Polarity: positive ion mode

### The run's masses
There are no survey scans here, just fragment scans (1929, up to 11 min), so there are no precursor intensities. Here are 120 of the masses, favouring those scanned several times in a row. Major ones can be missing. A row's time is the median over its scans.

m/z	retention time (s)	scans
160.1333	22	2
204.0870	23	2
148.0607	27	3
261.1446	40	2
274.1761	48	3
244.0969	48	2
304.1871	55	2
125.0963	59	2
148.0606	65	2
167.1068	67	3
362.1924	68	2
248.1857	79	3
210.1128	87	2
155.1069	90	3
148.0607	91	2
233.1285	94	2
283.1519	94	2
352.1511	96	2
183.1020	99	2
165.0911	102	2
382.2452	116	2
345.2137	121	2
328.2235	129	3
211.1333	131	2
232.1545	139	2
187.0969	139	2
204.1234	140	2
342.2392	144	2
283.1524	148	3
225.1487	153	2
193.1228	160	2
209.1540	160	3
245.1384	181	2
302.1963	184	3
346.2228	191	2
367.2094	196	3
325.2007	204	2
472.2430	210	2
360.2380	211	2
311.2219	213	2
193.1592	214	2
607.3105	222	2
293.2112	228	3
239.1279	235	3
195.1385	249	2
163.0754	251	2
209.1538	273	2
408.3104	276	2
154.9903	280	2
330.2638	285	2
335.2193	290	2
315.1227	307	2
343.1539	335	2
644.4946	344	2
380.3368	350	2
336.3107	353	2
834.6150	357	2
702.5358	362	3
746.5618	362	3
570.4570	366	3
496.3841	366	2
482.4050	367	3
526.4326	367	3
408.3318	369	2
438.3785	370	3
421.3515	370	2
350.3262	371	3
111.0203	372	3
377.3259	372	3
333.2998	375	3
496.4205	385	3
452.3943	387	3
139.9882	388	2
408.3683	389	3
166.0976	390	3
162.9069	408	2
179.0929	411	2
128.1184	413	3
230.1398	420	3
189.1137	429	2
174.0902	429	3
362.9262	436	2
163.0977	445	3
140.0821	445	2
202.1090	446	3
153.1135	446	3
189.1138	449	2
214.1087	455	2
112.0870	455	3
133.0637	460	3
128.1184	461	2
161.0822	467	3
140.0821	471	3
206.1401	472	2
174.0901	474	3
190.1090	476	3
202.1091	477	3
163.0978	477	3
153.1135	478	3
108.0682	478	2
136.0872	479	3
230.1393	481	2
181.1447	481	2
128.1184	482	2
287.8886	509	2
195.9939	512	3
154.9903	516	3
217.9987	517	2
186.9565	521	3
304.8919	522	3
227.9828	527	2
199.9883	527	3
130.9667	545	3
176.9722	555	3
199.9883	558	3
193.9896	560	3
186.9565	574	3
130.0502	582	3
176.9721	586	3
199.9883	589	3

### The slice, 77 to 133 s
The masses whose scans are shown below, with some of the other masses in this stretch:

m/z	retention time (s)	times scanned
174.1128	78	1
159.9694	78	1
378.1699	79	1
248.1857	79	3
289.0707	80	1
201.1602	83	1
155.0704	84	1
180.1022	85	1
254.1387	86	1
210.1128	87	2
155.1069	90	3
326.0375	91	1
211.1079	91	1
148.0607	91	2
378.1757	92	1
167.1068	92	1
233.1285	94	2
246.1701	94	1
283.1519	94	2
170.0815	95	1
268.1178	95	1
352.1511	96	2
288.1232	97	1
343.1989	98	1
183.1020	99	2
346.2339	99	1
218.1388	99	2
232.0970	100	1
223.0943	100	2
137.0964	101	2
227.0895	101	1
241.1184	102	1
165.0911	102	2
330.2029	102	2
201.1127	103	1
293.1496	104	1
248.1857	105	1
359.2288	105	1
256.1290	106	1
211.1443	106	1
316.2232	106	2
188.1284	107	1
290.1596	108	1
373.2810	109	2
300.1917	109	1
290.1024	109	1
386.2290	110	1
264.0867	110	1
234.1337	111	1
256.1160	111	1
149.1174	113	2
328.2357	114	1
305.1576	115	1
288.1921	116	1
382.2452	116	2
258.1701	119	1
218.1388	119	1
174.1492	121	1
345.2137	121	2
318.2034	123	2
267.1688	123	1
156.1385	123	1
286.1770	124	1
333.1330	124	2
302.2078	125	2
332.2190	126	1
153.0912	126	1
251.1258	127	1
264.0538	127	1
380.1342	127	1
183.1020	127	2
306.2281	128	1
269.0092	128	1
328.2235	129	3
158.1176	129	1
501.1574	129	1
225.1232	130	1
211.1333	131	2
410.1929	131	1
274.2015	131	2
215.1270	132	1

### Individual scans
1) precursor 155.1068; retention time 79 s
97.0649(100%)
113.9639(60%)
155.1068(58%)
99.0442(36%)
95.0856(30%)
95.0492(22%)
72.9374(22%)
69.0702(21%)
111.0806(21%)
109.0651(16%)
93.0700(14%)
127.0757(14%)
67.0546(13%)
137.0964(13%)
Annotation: Likely formula C9H14O2 ([M+H]+, ion C9H15O2+). Estimated probability 0.97.
Fragment ions:
155.1068 C9H15O2+ precursor
137.0964 C9H13O+ (H2O lost)
127.0757 C7H11O2+ (C2H4 lost)
111.0806 C7H11O+ (C2H4O lost)
109.0651 C7H9O+ (C2H6O lost)
99.0442 C5H7O2+ (C4H8 lost)
97.0649 C6H9O+ (C3H6O lost)
95.0856 C7H11+ (C2H4O2 lost)
95.0492 C6H7O+ (C3H8O lost)
93.0700 C7H9+ (C2H6O2 lost)
69.0702 C5H9+ (C4H6O2 lost)
67.0546 C5H7+ (C4H8O2 lost)

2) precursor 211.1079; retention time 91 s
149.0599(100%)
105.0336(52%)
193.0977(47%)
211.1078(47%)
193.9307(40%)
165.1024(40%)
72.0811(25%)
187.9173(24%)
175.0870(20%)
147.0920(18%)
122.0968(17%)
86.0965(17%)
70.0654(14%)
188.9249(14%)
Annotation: Ion formula C10H15N2O3+; adduct and structure open. Estimated probability 0.99.
Candidates, with the chance of each:
2-amino-4-oxo-4-phenylbutanoic acid, NC(CC(=O)c1ccccc1)C(=O)O as [M+NH4]+, p=0.08
Pelopurin A, O=C1C2CCCN2C(=O)C2(O)CCCN12 as [M+H]+, p=0.07
none of these, p=0.85
Fragment ions:
211.1078 C10H15N2O3+ precursor
193.0977 C10H13N2O2+ (H2O lost)
175.0870 C10H11N2O+ (2 H2O lost)
165.1024 C9H13N2O+ (CH2O2 lost)
149.0599 C9H9O2+ (CH6N2O lost)
147.0920 C9H11N2+ (CH2O2 + H2O lost)
122.0968 C8H12N+ (C2H3NO3 lost)
105.0336 C7H5O+ (C3H10N2O2 lost)
86.0965 C5H12N+ (C5H3NO3 lost)
72.0811 C4H10N+ (C6H5NO3 lost)
70.0654 C4H8N+ (C6H7NO3 lost)

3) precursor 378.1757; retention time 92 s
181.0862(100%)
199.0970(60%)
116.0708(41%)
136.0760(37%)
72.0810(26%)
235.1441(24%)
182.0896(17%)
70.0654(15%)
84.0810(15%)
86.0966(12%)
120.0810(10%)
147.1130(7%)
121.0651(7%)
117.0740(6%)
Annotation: Ion formula C16H28NO9+; adduct and structure open. Estimated probability 0.99.
Fragment ions:
199.0970 C10H15O4+ (C6H13NO5 lost)
181.0862 C10H13O3+ (C6H15NO6 lost)
121.0651 C8H9O+

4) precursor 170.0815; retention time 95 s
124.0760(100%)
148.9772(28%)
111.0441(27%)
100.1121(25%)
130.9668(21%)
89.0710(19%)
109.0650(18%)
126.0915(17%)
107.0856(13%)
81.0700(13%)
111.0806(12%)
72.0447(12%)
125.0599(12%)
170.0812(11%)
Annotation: Ion formula C8H12NO3+; adduct and structure open. Estimated probability 0.99.
Fragment ions:
170.0812 C8H12NO3+ precursor
126.0915 C7H12NO+ (CO2 lost)
125.0599 C7H9O2+ (CH3NO lost)
124.0760 C7H10NO+ (CH2O2 lost)
111.0806 C7H11O+ (CHNO2 lost)
111.0441 C6H7O2+ (C2H5NO lost)
109.0650 C7H9O+ (CH3NO2 lost)
81.0700 C6H9+ (C2H3NO3 lost)
72.0447 C3H6NO+ (C5H6O2 lost)

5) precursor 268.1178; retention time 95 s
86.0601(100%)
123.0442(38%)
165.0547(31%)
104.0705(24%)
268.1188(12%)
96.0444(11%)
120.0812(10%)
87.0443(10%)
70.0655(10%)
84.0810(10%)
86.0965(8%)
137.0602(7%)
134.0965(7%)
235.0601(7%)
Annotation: Likely formula C13H17NO5 ([M+H]+, ion C13H18NO5+). Estimated probability 0.96. Likely class: Carboxylic acids and derivatives.
Candidates for C13H17NO5 [M+H]+, with the chance of each:
O=C(O)CCCNC(=O)CCc1ccc(O)c(O)c1 (in silico), p=0.22
none of these, p=0.78
Fragment ions:
268.1188 C13H18NO5+ precursor
165.0547 C9H9O3+ (C4H9NO2 lost)
137.0602 C8H9O2+ (C5H9NO3 lost)
134.0965 C9H12N+ (C4H6O5 lost)
123.0442 C7H7O2+ (C6H11NO3 lost)
120.0812 C8H10N+ (C5H8O5 lost)
104.0705 C4H10NO2+ (C9H8O3 lost)
96.0444 C5H6NO+ (C8H12O4 lost)
87.0443 C4H7O2+ (C9H11NO3 lost)
86.0965 C5H12N+ (C8H6O5 lost)
86.0601 C4H8NO+ (C9H10O4 lost)
84.0810 C5H10N+ (C8H8O5 lost)
70.0655 C4H8N+ (C9H10O5 lost)

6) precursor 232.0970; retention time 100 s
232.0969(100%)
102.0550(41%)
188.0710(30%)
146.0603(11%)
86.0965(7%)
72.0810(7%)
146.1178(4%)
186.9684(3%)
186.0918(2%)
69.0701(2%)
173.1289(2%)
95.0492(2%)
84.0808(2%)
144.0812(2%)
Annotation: Ion formula C13H14NO3+; adduct and structure open. Estimated probability 0.93.
Fragment ions:
232.0969 C13H14NO3+ precursor
188.0710 C11H10NO2+ (C2H4O lost)
186.0918 C12H12NO+ (CH2O2 lost)
146.0603 C9H8NO+ (C4H6O2 lost)
144.0812 C10H10N+ (C3H4O3 lost)
102.0550 C4H8NO2+ (C9H6O lost)
95.0492 C6H7O+ (C7H7NO2 lost)
84.0808 C5H10N+ (C8H4O3 lost)
69.0701 C5H9+ (C8H5NO3 lost)

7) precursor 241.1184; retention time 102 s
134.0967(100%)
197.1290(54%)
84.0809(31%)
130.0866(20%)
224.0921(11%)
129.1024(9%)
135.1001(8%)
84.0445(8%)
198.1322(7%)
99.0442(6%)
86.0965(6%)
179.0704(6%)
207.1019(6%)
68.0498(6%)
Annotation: Likely formula C11H16N2O4 ([M+H]+, ion C11H17N2O4+). Estimated probability 0.87. Likely class: Carboxylic acids and derivatives.
Candidates for C11H16N2O4 [M+H]+, with the chance of each:
NC(CCCCn1cccc1C(=O)O)C(=O)O (in silico), p=0.12
none of these, p=0.88
Fragment ions:
224.0921 C11H14NO4+ (NH3 lost)
197.1290 C10H17N2O2+ (CO2 lost)
179.0704 C10H11O3+ (CH6N2O lost)
134.0967 C9H12N+ (C2H5NO4 lost)
130.0866 C6H12NO2+ (C5H5NO2 lost)
129.1024 C6H13N2O+ (C5H4O3 lost)
99.0442 C5H7O2+ (C6H10N2O2 lost)
86.0965 C5H12N+ (C6H5NO4 lost)
84.0809 C5H10N+ (C6H7NO4 lost)
84.0445 C4H6NO+ (C7H11NO3 lost)
68.0498 C4H6N+ (C7H11NO4 lost)

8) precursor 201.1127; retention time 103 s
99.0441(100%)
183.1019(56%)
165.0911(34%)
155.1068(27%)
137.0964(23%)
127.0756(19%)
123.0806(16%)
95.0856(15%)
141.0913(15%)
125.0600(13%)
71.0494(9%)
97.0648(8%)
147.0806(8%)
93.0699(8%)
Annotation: Ion formula C10H17O4+; adduct and structure open. Estimated probability 1.00.
Fragment ions:
183.1019 C10H15O3+ (H2O lost)
165.0911 C10H13O2+ (2 H2O lost)
155.1068 C9H15O2+ (CH2O2 lost)
147.0806 C10H11O+ (3 H2O lost)
141.0913 C8H13O2+ (C2H4O2 lost)
137.0964 C9H13O+ (CH2O2 + H2O lost)
127.0756 C7H11O2+ (C3H6O2 lost)
125.0600 C7H9O2+ (C3H8O2 lost)
123.0806 C8H11O+ (C2H6O3 lost)
99.0441 C5H7O2+ (C5H10O2 lost)
97.0648 C6H9O+ (C4H8O3 lost)
95.0856 C7H11+ (C3H6O4 lost)
93.0699 C7H9+ (C3H8O4 lost)
71.0494 C4H7O+ (C6H10O3 lost)

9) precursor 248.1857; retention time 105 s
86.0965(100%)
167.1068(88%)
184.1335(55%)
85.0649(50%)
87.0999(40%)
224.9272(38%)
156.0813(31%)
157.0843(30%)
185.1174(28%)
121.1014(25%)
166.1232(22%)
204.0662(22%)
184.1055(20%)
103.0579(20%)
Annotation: Ion formula C12H26NO4+; adduct and structure open. Estimated probability 0.90.
Fragment ions:
185.1174 C10H17O3+
184.1335 C10H18NO2+
167.1068 C10H15O2+
166.1232 C10H16NO+
121.1014 C9H13+
86.0965 C5H12N+ (C7H14O4 lost)
85.0649 C5H9O+ (C7H17NO3 lost)

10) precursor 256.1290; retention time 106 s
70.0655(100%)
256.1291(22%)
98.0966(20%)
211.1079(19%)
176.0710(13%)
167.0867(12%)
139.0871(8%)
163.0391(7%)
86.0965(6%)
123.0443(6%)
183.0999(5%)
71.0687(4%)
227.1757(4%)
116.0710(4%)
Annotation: Ion formula C11H18N3O4+; adduct and structure open. Estimated probability 0.90.
Fragment ions:
256.1291 C11H18N3O4+ precursor
211.1079 C10H15N2O3+ (CH3NO lost)
176.0710 C10H10NO2+
163.0391 C9H7O3+
139.0871 C7H11N2O+ (C4H7NO3 lost)
123.0443 C7H7O2+ (C4H11N3O2 lost)
98.0966 C6H12N+ (C5H6N2O4 lost)
86.0965 C5H12N+ (C6H6N2O4 lost)
70.0655 C4H8N+ (C7H10N2O4 lost)

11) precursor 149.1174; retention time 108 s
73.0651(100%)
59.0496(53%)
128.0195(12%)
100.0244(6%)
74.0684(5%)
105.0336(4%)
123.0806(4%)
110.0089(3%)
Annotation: Likely formula C7H16O3 ([M+H]+, ion C7H17O3+). Estimated probability 0.99. Likely class: Organooxygen compounds.
Fragment ions:
73.0651 C4H9O+ (C3H8O2 lost)
59.0496 C3H7O+ (C4H10O2 lost)

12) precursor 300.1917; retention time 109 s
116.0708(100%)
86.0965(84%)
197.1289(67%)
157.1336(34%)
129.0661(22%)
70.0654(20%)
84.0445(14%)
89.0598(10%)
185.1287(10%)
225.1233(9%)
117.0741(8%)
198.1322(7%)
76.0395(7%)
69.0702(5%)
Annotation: Likely formula C14H25N3O4 ([M+H]+, ion C14H26N3O4+). Estimated probability 0.90. Likely class: Carboxylic acids and derivatives.
Candidates for C14H25N3O4 [M+H]+, with the chance of each:
Ala-Ile-Pro, CCC(C)C(NC(=O)C(C)N)C(=O)N1CCCC1C(=O)O, p=0.11
Ala-Leu-Pro, CC(C)CC(NC(=O)C(C)N)C(=O)N1CCCC1C(=O)O, p=0.09
none of these, p=0.80
Fragment ions:
225.1233 C11H17N2O3+ (C3H9NO lost)
197.1289 C10H17N2O2+ (C4H9NO2 lost)
185.1287 C9H17N2O2+ (C5H9NO2 lost)
157.1336 C8H17N2O+ (C6H9NO3 lost)
129.0661 C5H9N2O2+ (C9H17NO2 lost)
116.0708 C5H10NO2+ (C9H16N2O2 lost)
86.0965 C5H12N+
84.0445 C4H6NO+
76.0395 C2H6NO2+
70.0654 C4H8N+
69.0702 C5H9+

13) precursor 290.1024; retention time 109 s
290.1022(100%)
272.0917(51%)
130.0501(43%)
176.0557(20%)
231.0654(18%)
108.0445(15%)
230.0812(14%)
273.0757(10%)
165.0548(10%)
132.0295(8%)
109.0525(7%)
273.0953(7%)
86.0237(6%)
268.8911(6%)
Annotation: Ion formula C15H16NO5+; adduct and structure open. Estimated probability 0.99.
Fragment ions:
290.1022 C15H16NO5+ precursor
273.0757 C15H13O5+ (NH3 lost)
272.0917 C15H14NO4+ (H2O lost)
231.0654 C13H11O4+ (C2H5NO lost)
230.0812 C13H12NO3+ (C2H4O2 lost)
176.0557 C6H10NO5+ (C9H6 lost)
165.0548 C9H9O3+ (C6H7NO2 lost)
132.0295 C4H6NO4+ (C11H10O lost)
130.0501 C5H8NO3+ (C10H8O2 lost)
109.0525 C6H7NO+•
108.0445 C6H6NO+ (C9H10O4 lost)
86.0237 C3H4NO2+

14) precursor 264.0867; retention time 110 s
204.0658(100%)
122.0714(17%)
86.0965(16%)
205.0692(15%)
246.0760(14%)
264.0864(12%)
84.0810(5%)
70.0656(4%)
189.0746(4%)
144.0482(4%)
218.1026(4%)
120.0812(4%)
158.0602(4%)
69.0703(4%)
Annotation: Likely formula C13H13NO5 ([M+H]+, ion C13H14NO5+). Estimated probability 0.70.
Fragment ions:
264.0864 C13H14NO5+ precursor
246.0760 C13H12NO4+ (H2O lost)
204.0658 C11H10NO3+ (C2H4O2 lost)
84.0810 C5H10N+ (C8H4O5 lost)
70.0656 C4H8N+ (C9H6O5 lost)

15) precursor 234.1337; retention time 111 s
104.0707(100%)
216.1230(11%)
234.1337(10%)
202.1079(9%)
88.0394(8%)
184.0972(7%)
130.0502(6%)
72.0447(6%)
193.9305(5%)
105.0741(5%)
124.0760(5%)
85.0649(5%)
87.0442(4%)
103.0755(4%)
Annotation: Tentatively Methyl pantothenate, COC(=O)CCNC(=O)C(O)C(C)(C)CO (C10H19NO5, [M+H]+). Estimated probability 0.65. Likely class: Carboxylic acids and derivatives.
Candidates for C10H19NO5 [M+H]+, with the chance of each:
Methyl pantothenate, COC(=O)CCNC(=O)C(O)C(C)(C)CO, p=0.65
none of these, p=0.35
Fragment ions:
234.1337 C10H20NO5+ precursor
216.1230 C10H18NO4+ (H2O lost)
202.1079 C9H16NO4+ (CH4O lost)
184.0972 C9H14NO3+
130.0502 C5H8NO3+ (C5H12O2 lost)
124.0760 C7H10NO+
104.0707 C4H10NO2+ (C6H10O3 lost)
88.0394 C3H6NO2+ (C7H14O3 lost)
87.0442 C4H7O2+ (C6H13NO3 lost)
85.0649 C5H9O+ (C5H11NO4 lost)
72.0447 C3H6NO+ (C7H14O4 lost)

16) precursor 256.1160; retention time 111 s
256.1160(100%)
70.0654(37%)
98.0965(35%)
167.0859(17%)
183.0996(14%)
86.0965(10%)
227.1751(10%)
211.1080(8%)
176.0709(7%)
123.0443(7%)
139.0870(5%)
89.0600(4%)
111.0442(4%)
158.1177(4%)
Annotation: Elutes with scan 15, and the two masses fit one molecule, C10H19NO5, as [M+H]+ there and [M+Na]+ here. So this ion is probably C10H19NNaO5+.
Fragment ions:
256.1160 C10H19NNaO5+ precursor
183.0996 C8H16NaO3+ (C2H3NO2 lost)
158.1177 C8H16NO2+ (C2H3NaO3 lost)
123.0443 C7H7O2+
111.0442 C6H7O2+
98.0965 C6H12N+ (C4H7NaO5 lost)
89.0600 C4H9O2+ (C6H10NNaO3 lost)
86.0965 C5H12N+ (C5H7NaO5 lost)
70.0654 C4H8N+ (C6H11NaO5 lost)

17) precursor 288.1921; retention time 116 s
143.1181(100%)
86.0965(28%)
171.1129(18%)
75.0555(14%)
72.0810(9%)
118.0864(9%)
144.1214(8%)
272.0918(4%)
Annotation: Likely formula C13H25N3O4 ([M+H]+, ion C13H26N3O4+). Estimated probability 0.98.
Candidates for C13H25N3O4 [M+H]+, with the chance of each:
Gly-Ile-Val, CCC(C)C(NC(=O)CN)C(=O)NC(C(=O)O)C(C)C, p=0.23
Gly-Leu-Val, CC(C)CC(NC(=O)CN)C(=O)NC(C(=O)O)C(C)C, p=0.07
none of these, p=0.70
Fragment ions:
171.1129 C8H15N2O2+ (C5H11NO2 lost)
143.1181 C7H15N2O+ (C6H11NO3 lost)
118.0864 C5H12NO2+ (C8H14N2O2 lost)
86.0965 C5H12N+
75.0555 C2H7N2O+
72.0810 C4H10N+

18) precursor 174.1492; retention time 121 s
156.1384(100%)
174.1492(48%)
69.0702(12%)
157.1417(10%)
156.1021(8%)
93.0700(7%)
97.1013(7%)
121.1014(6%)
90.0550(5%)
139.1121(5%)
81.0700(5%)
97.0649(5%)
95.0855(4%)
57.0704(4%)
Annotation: Tentatively 9-aminononanoic acid, NCCCCCCCCC(=O)O (C9H19NO2, [M+H]+). Estimated probability 0.68.
Candidates for C9H19NO2 [M+H]+, with the chance of each:
9-aminononanoic acid, NCCCCCCCCC(=O)O, p=0.68
none of these, p=0.32
Fragment ions:
174.1492 C9H20NO2+ precursor
156.1384 C9H18NO+ (H2O lost)
139.1121 C9H15O+ (H2O + NH3 lost)
121.1014 C9H13+ (2 H2O + NH3 lost)
97.1013 C7H13+ (C2H7NO2 lost)
97.0649 C6H9O+
95.0855 C7H11+
93.0700 C7H9+
90.0550 C3H8NO2+ (C6H12 lost)
81.0700 C6H9+
69.0702 C5H9+ (C4H11NO2 lost)

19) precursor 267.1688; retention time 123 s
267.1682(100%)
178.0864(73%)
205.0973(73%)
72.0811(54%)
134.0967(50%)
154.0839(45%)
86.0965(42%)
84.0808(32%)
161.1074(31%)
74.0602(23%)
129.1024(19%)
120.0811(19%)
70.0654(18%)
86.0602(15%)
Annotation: Ion formula C12H24N2NaO3+; adduct and structure open. Estimated probability 0.91.
Candidates for C12H24N2O3 [M+Na]+, with the chance of each:
Leucylleucine, CC(C)CC(N)C(=O)NC(CC(C)C)C(=O)O, p=0.09
H-Ile-Leu-OH, CCC(C)C(N)C(=O)NC(CC(C)C)C(=O)O, p=0.06
Isoleucylisoleucine, CCC(C)C(N)C(=O)NC(C(=O)O)C(C)CC, p=0.05
none of these, p=0.80
Fragment ions:
267.1682 C12H24N2NaO3+ precursor
161.1074 C10H13N2+
154.0839 C6H13NNaO2+ (C6H11NO lost)
134.0967 C9H12N+
129.1024 C6H13N2O+ (C6H11NaO2 lost)
120.0811 C8H10N+
86.0965 C5H12N+ (C7H12NNaO3 lost)
86.0602 C4H8NO+ (C8H16NNaO2 lost)
84.0808 C5H10N+ (C7H14NNaO3 lost)
74.0602 C3H8NO+ (C9H16NNaO2 lost)
72.0811 C4H10N+ (C8H14NNaO3 lost)
70.0654 C4H8N+ (C8H16NNaO3 lost)

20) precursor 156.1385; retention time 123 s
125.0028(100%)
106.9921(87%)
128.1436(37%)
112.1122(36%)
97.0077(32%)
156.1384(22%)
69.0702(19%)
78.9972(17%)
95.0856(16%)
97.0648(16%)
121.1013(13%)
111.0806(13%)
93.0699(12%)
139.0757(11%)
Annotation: Appears at about the same time as scan 18, and the two masses fit one molecule, C9H19NO2, as [M+H]+ there and [M+H-H2O]+ here. That would make the ion C9H18NO+.

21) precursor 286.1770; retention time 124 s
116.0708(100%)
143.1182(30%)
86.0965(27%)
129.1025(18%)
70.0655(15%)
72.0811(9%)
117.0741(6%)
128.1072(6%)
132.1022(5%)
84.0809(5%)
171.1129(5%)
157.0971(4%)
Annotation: [M+H]+ of C13H23N3O4; a weak lead is Gly-Ile-Pro, CCC(C)C(NC(=O)CN)C(=O)N1CCCC1C(=O)O or something close to it. Estimated probability 0.50. Likely class: Carboxylic acids and derivatives.
Fragment ions:
171.1129 C8H15N2O2+ (C5H9NO2 lost)
157.0971 C7H13N2O2+ (C6H11NO2 lost)
143.1182 C7H15N2O+ (C6H9NO3 lost)
132.1022 C6H14NO2+ (C7H10N2O2 lost)
129.1025 C6H13N2O+ (C7H11NO3 lost)
128.1072 C7H14NO+ (C6H10N2O3 lost)
116.0708 C5H10NO2+ (C8H14N2O2 lost)
86.0965 C5H12N+
84.0809 C5H10N+
72.0811 C4H10N+
70.0655 C4H8N+

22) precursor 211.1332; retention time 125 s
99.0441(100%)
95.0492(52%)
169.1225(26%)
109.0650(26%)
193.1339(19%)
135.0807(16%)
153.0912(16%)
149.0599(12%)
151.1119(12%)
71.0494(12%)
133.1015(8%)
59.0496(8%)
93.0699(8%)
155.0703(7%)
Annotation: Likely formula C12H18O3 ([M+H]+, ion C12H19O3+). Estimated probability 0.89.
Fragment ions:
169.1225 C10H17O2+ (C2H2O lost)
155.0703 C8H11O3+ (C4H8 lost)
153.0912 C9H13O2+ (C3H6O lost)
151.1119 C10H15O+ (C2H4O2 lost)
149.0599 C9H9O2+
135.0807 C9H11O+ (C3H8O2 lost)
133.1015 C10H13+ (C2H6O3 lost)
109.0650 C7H9O+ (C5H10O2 lost)
99.0441 C5H7O2+ (C7H12O lost)
95.0492 C6H7O+ (C6H12O2 lost)
93.0699 C7H9+ (C5H10O3 lost)
71.0494 C4H7O+ (C8H12O2 lost)
59.0496 C3H7O+ (C9H12O2 lost)

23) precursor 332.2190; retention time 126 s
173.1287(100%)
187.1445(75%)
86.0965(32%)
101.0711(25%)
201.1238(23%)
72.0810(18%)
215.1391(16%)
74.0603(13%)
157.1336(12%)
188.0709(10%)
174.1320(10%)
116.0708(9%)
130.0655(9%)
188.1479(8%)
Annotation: Likely formula C15H29N3O5 ([M+H]+, ion C15H30N3O5+). Estimated probability 0.98.
Fragment ions:
215.1391 C10H19N2O3+ (C5H11NO2 lost)
201.1238 C9H17N2O3+ (C6H13NO2 lost)
187.1445 C9H19N2O2+ (C6H11NO3 lost)
173.1287 C8H17N2O2+ (C7H13NO3 lost)
157.1336 C8H17N2O+ (C7H13NO4 lost)
130.0655 C9H8N+
116.0708 C5H10NO2+
101.0711 C4H9N2O+
86.0965 C5H12N+
74.0603 C3H8NO+
72.0810 C4H10N+

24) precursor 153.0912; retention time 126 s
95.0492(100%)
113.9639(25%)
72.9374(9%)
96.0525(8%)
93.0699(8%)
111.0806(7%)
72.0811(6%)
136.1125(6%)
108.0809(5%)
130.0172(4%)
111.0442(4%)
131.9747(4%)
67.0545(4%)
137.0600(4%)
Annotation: Likely formula C9H12O2 ([M+H]+, ion C9H13O2+). Estimated probability 0.90.
Fragment ions:
137.0600 C8H9O2+ (CH4 lost)
111.0806 C7H11O+ (C2H2O lost)
111.0442 C6H7O2+ (C3H6 lost)
95.0492 C6H7O+ (C3H6O lost)
93.0699 C7H9+ (C2H4O2 lost)
67.0545 C5H7+ (C4H6O2 lost)

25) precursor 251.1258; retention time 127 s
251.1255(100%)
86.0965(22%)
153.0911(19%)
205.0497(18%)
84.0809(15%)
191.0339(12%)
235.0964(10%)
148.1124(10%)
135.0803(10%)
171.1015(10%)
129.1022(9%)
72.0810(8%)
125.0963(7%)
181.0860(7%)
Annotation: Small ions: 148.1124 C10H14N+, 125.0963 C8H13O+, 86.0965 C5H12N+, 84.0809 C5H10N+, 72.0810 C4H10N+. Commonly read as 86.0965 (leucine or isoleucine immonium), 84.0809 (lysine or pipecolate immonium), though other structures fit. No confident formula. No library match.

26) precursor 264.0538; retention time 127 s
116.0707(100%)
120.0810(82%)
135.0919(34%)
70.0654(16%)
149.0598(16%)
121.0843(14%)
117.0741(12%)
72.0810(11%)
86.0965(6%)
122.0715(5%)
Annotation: Small ions: 120.0810 C8H10N+, 116.0707 C5H10NO2+, 86.0965 C5H12N+, 72.0810 C4H10N+, 70.0654 C4H8N+. Commonly read as 120.0810 (phenylalanine immonium), 70.0654 (proline immonium), though other structures fit. No confident formula. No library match.

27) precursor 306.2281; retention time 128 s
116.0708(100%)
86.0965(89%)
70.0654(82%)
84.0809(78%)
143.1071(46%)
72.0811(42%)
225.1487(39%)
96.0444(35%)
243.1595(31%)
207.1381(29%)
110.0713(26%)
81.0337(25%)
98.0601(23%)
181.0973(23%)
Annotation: Tentative composition C15H32NO5+. This scan alone may not settle the call. Estimated probability 0.75.
Fragment ions:
243.1595 C13H23O4+
225.1487 C13H21O3+
207.1381 C13H19O2+
143.1071 C8H15O2+ (C7H17NO3 lost)
116.0708 C5H10NO2+ (C10H22O3 lost)
98.0601 C5H8NO+
96.0444 C5H6NO+
86.0965 C5H12N+
84.0809 C5H10N+
81.0337 C5H5O+
72.0811 C4H10N+
70.0654 C4H8N+

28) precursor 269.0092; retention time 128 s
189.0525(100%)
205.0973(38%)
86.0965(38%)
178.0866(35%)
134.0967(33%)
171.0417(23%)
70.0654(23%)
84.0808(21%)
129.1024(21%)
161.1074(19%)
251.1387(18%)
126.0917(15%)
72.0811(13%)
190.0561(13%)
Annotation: Losses from the precursor: SO3 to 189.0525. No confident formula. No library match.

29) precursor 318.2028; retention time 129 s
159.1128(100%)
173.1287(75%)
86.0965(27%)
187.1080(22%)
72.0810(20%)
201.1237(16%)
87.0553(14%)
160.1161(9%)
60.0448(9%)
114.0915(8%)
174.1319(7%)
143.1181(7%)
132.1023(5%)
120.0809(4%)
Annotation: Likely formula C14H27N3O5 ([M+H]+, ion C14H28N3O5+). Estimated probability 0.99. Likely class: Carboxylic acids and derivatives.
Candidates for C14H27N3O5 [M+H]+, with the chance of each:
Ser-Val-Ile, CCC(C)C(NC(=O)C(NC(=O)C(N)CO)C(C)C)C(=O)O, p=0.20
Ser-Val-Leu, CC(C)CC(NC(=O)C(NC(=O)C(N)CO)C(C)C)C(=O)O, p=0.15
Ser-Leu-Val, CC(C)CC(NC(=O)C(N)CO)C(=O)NC(C(=O)O)C(C)C, p=0.07
none of these, p=0.58
Fragment ions:
201.1237 C9H17N2O3+ (C5H11NO2 lost)
187.1080 C8H15N2O3+ (C6H13NO2 lost)
173.1287 C8H17N2O2+ (C6H11NO3 lost)
159.1128 C7H15N2O2+ (C7H13NO3 lost)
143.1181 C7H15N2O+ (C7H13NO4 lost)
132.1023 C6H14NO2+ (C8H14N2O3 lost)
114.0915 C6H12NO+
87.0553 C3H7N2O+
86.0965 C5H12N+
72.0810 C4H10N+
60.0448 C2H6NO+

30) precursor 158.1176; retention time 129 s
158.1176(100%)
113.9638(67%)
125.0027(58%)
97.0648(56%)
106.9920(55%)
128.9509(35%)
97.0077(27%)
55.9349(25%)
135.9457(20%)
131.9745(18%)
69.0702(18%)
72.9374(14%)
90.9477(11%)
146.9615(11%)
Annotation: Likely formula C8H15NO2 ([M+H]+, ion C8H16NO2+). Much of the strong signal is not assigned to this ion.

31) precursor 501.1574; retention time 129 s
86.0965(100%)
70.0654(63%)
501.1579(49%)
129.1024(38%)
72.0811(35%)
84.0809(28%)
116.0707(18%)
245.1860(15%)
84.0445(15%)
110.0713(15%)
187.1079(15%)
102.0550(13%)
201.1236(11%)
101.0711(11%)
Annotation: Small ions: 129.1024 C6H13N2O+, 116.0707 C5H10NO2+, 110.0713 C5H8N3+, 102.0550 C4H8NO2+, 101.0711 C4H9N2O+, 86.0965 C5H12N+, 84.0809 C5H10N+, 84.0445 C4H6NO+, 72.0811 C4H10N+, 70.0654 C4H8N+. Commonly read as 86.0965 (leucine or isoleucine immonium), 84.0809 (lysine or pipecolate immonium), 84.0445 (glutamate or glutamine fragment), though other structures fit. No confident formula. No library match.

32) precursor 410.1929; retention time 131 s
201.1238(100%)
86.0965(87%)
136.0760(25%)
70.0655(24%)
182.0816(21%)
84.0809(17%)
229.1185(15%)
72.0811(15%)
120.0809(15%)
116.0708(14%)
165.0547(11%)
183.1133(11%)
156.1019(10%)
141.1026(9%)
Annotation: [M+H]+ of C19H27N3O7; a weak lead is Asp-Ile-Tyr, CCC(C)C(NC(=O)C(N)CC(=O)O)C(=O)NC(Cc1ccc(O)cc1)C(=O)O or something close to it. Estimated probability 0.52. Likely class: Polypeptides.
Candidates for C19H27N3O7 [M+H]+, with the chance of each:
Asp-Ile-Tyr, CCC(C)C(NC(=O)C(N)CC(=O)O)C(=O)NC(Cc1ccc(O)cc1)C(=O)O, p=0.32
Asp-Leu-Tyr, CC(C)CC(NC(=O)C(N)CC(=O)O)C(=O)NC(Cc1ccc(O)cc1)C(=O)O, p=0.08
none of these, p=0.60
Fragment ions:
229.1185 C10H17N2O4+ (C9H11NO3 lost)
201.1238 C9H17N2O3+
183.1133 C9H15N2O2+
182.0816 C9H12NO3+
165.0547 C9H9O3+
156.1019 C8H14NO2+
141.1026 C7H13N2O+
136.0760 C8H10NO+
120.0809 C8H10N+
116.0708 C5H10NO2+
86.0965 C5H12N+
84.0809 C5H10N+
72.0811 C4H10N+
70.0655 C4H8N+

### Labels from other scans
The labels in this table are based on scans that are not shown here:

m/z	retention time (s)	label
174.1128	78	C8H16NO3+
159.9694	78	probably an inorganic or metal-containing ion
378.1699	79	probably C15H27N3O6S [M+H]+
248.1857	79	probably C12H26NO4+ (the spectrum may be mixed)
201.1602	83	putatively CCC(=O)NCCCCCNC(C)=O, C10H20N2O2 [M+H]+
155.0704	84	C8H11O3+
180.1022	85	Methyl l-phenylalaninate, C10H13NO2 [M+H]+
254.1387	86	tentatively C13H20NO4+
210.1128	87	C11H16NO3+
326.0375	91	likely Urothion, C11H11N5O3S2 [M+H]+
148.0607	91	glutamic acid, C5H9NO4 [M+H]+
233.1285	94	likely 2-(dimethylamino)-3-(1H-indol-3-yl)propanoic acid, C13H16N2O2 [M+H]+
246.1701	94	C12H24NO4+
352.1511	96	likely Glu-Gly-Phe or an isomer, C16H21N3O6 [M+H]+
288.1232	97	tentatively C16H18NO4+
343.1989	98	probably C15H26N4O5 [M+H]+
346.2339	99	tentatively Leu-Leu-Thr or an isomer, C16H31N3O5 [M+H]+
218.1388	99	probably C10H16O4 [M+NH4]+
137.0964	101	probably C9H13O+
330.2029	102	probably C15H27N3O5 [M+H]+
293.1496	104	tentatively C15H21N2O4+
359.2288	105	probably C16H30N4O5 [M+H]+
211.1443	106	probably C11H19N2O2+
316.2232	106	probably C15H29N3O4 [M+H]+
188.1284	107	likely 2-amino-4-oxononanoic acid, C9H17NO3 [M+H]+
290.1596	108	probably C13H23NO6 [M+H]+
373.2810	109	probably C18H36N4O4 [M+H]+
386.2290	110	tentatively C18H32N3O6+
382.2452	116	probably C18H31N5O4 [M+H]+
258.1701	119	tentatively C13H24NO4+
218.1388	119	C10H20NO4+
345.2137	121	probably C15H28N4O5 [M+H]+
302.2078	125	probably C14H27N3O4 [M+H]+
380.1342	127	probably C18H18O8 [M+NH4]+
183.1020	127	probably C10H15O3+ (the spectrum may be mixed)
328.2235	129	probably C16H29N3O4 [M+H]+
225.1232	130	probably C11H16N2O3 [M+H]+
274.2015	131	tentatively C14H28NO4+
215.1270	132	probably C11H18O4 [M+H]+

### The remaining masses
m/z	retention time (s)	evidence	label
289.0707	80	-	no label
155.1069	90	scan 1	probably C9H14O2 [M+H]+
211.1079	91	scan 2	C10H15N2O3+
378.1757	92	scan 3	C16H28NO9+
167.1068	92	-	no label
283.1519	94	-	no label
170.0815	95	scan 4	C8H12NO3+
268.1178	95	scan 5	probably C13H17NO5 [M+H]+
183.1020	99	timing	probably [M+H-H2O]+ of the molecule that gives 218.1388 (C10H16O4)
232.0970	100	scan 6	C13H14NO3+
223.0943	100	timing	probably [M+Na]+ of the molecule that gives 218.1388 (C10H16O4)
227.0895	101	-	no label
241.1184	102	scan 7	probably C11H16N2O4 [M+H]+
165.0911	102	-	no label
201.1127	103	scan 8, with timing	probably [M+H]+ of the molecule that gives 218.1388 (C10H16O4)
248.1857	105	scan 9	C12H26NO4+
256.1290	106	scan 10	C11H18N3O4+
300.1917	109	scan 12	probably C14H25N3O4 [M+H]+
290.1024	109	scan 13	C15H16NO5+
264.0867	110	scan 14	probably C13H13NO5 [M+H]+
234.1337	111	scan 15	tentatively Methyl pantothenate, C10H19NO5 [M+H]+
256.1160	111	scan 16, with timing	probably [M+Na]+ of the molecule that gives 234.1337 (tentatively Methyl pantothenate)
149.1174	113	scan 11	probably C7H16O3 [M+H]+
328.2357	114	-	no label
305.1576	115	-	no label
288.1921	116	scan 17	probably C13H25N3O4 [M+H]+
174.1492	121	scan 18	tentatively 9-aminononanoic acid, C9H19NO2 [M+H]+
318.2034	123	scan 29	probably C14H27N3O5 [M+H]+
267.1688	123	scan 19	C12H24N2NaO3+
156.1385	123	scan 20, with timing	probably [M+H-H2O]+ of the molecule that gives 174.1492 (tentatively 9-aminononanoic acid)
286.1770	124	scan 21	tentatively Gly-Ile-Pro or an isomer, C13H23N3O4 [M+H]+
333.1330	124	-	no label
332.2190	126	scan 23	probably C15H29N3O5 [M+H]+
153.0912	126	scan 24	probably C9H12O2 [M+H]+
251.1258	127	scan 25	no label
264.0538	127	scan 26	no label
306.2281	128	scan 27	tentatively C15H32NO5+
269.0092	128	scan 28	no label
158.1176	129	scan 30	probably C8H15NO2 [M+H]+ (the spectrum may be mixed)
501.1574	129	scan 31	no label
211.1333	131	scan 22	probably C12H18O3 [M+H]+
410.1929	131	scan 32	tentatively Asp-Ile-Tyr or an isomer, C19H27N3O7 [M+H]+

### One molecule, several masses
- At 99 s, 4 masses probably come from one molecule, C10H16O4: 218.1388 [M+NH4]+, 201.1127 [M+H]+, 223.0943 [M+Na]+ and 183.1020 [M+H-H2O]+.
- At 111 s, 2 masses probably come from one molecule, tentatively Methyl pantothenate (C10H19NO5): 234.1337 [M+H]+ and 256.1160 [M+Na]+.
- At 121 s, 2 masses probably come from one molecule, tentatively 9-aminononanoic acid (C9H19NO2): 174.1492 [M+H]+ and 156.1385 [M+H-H2O]+.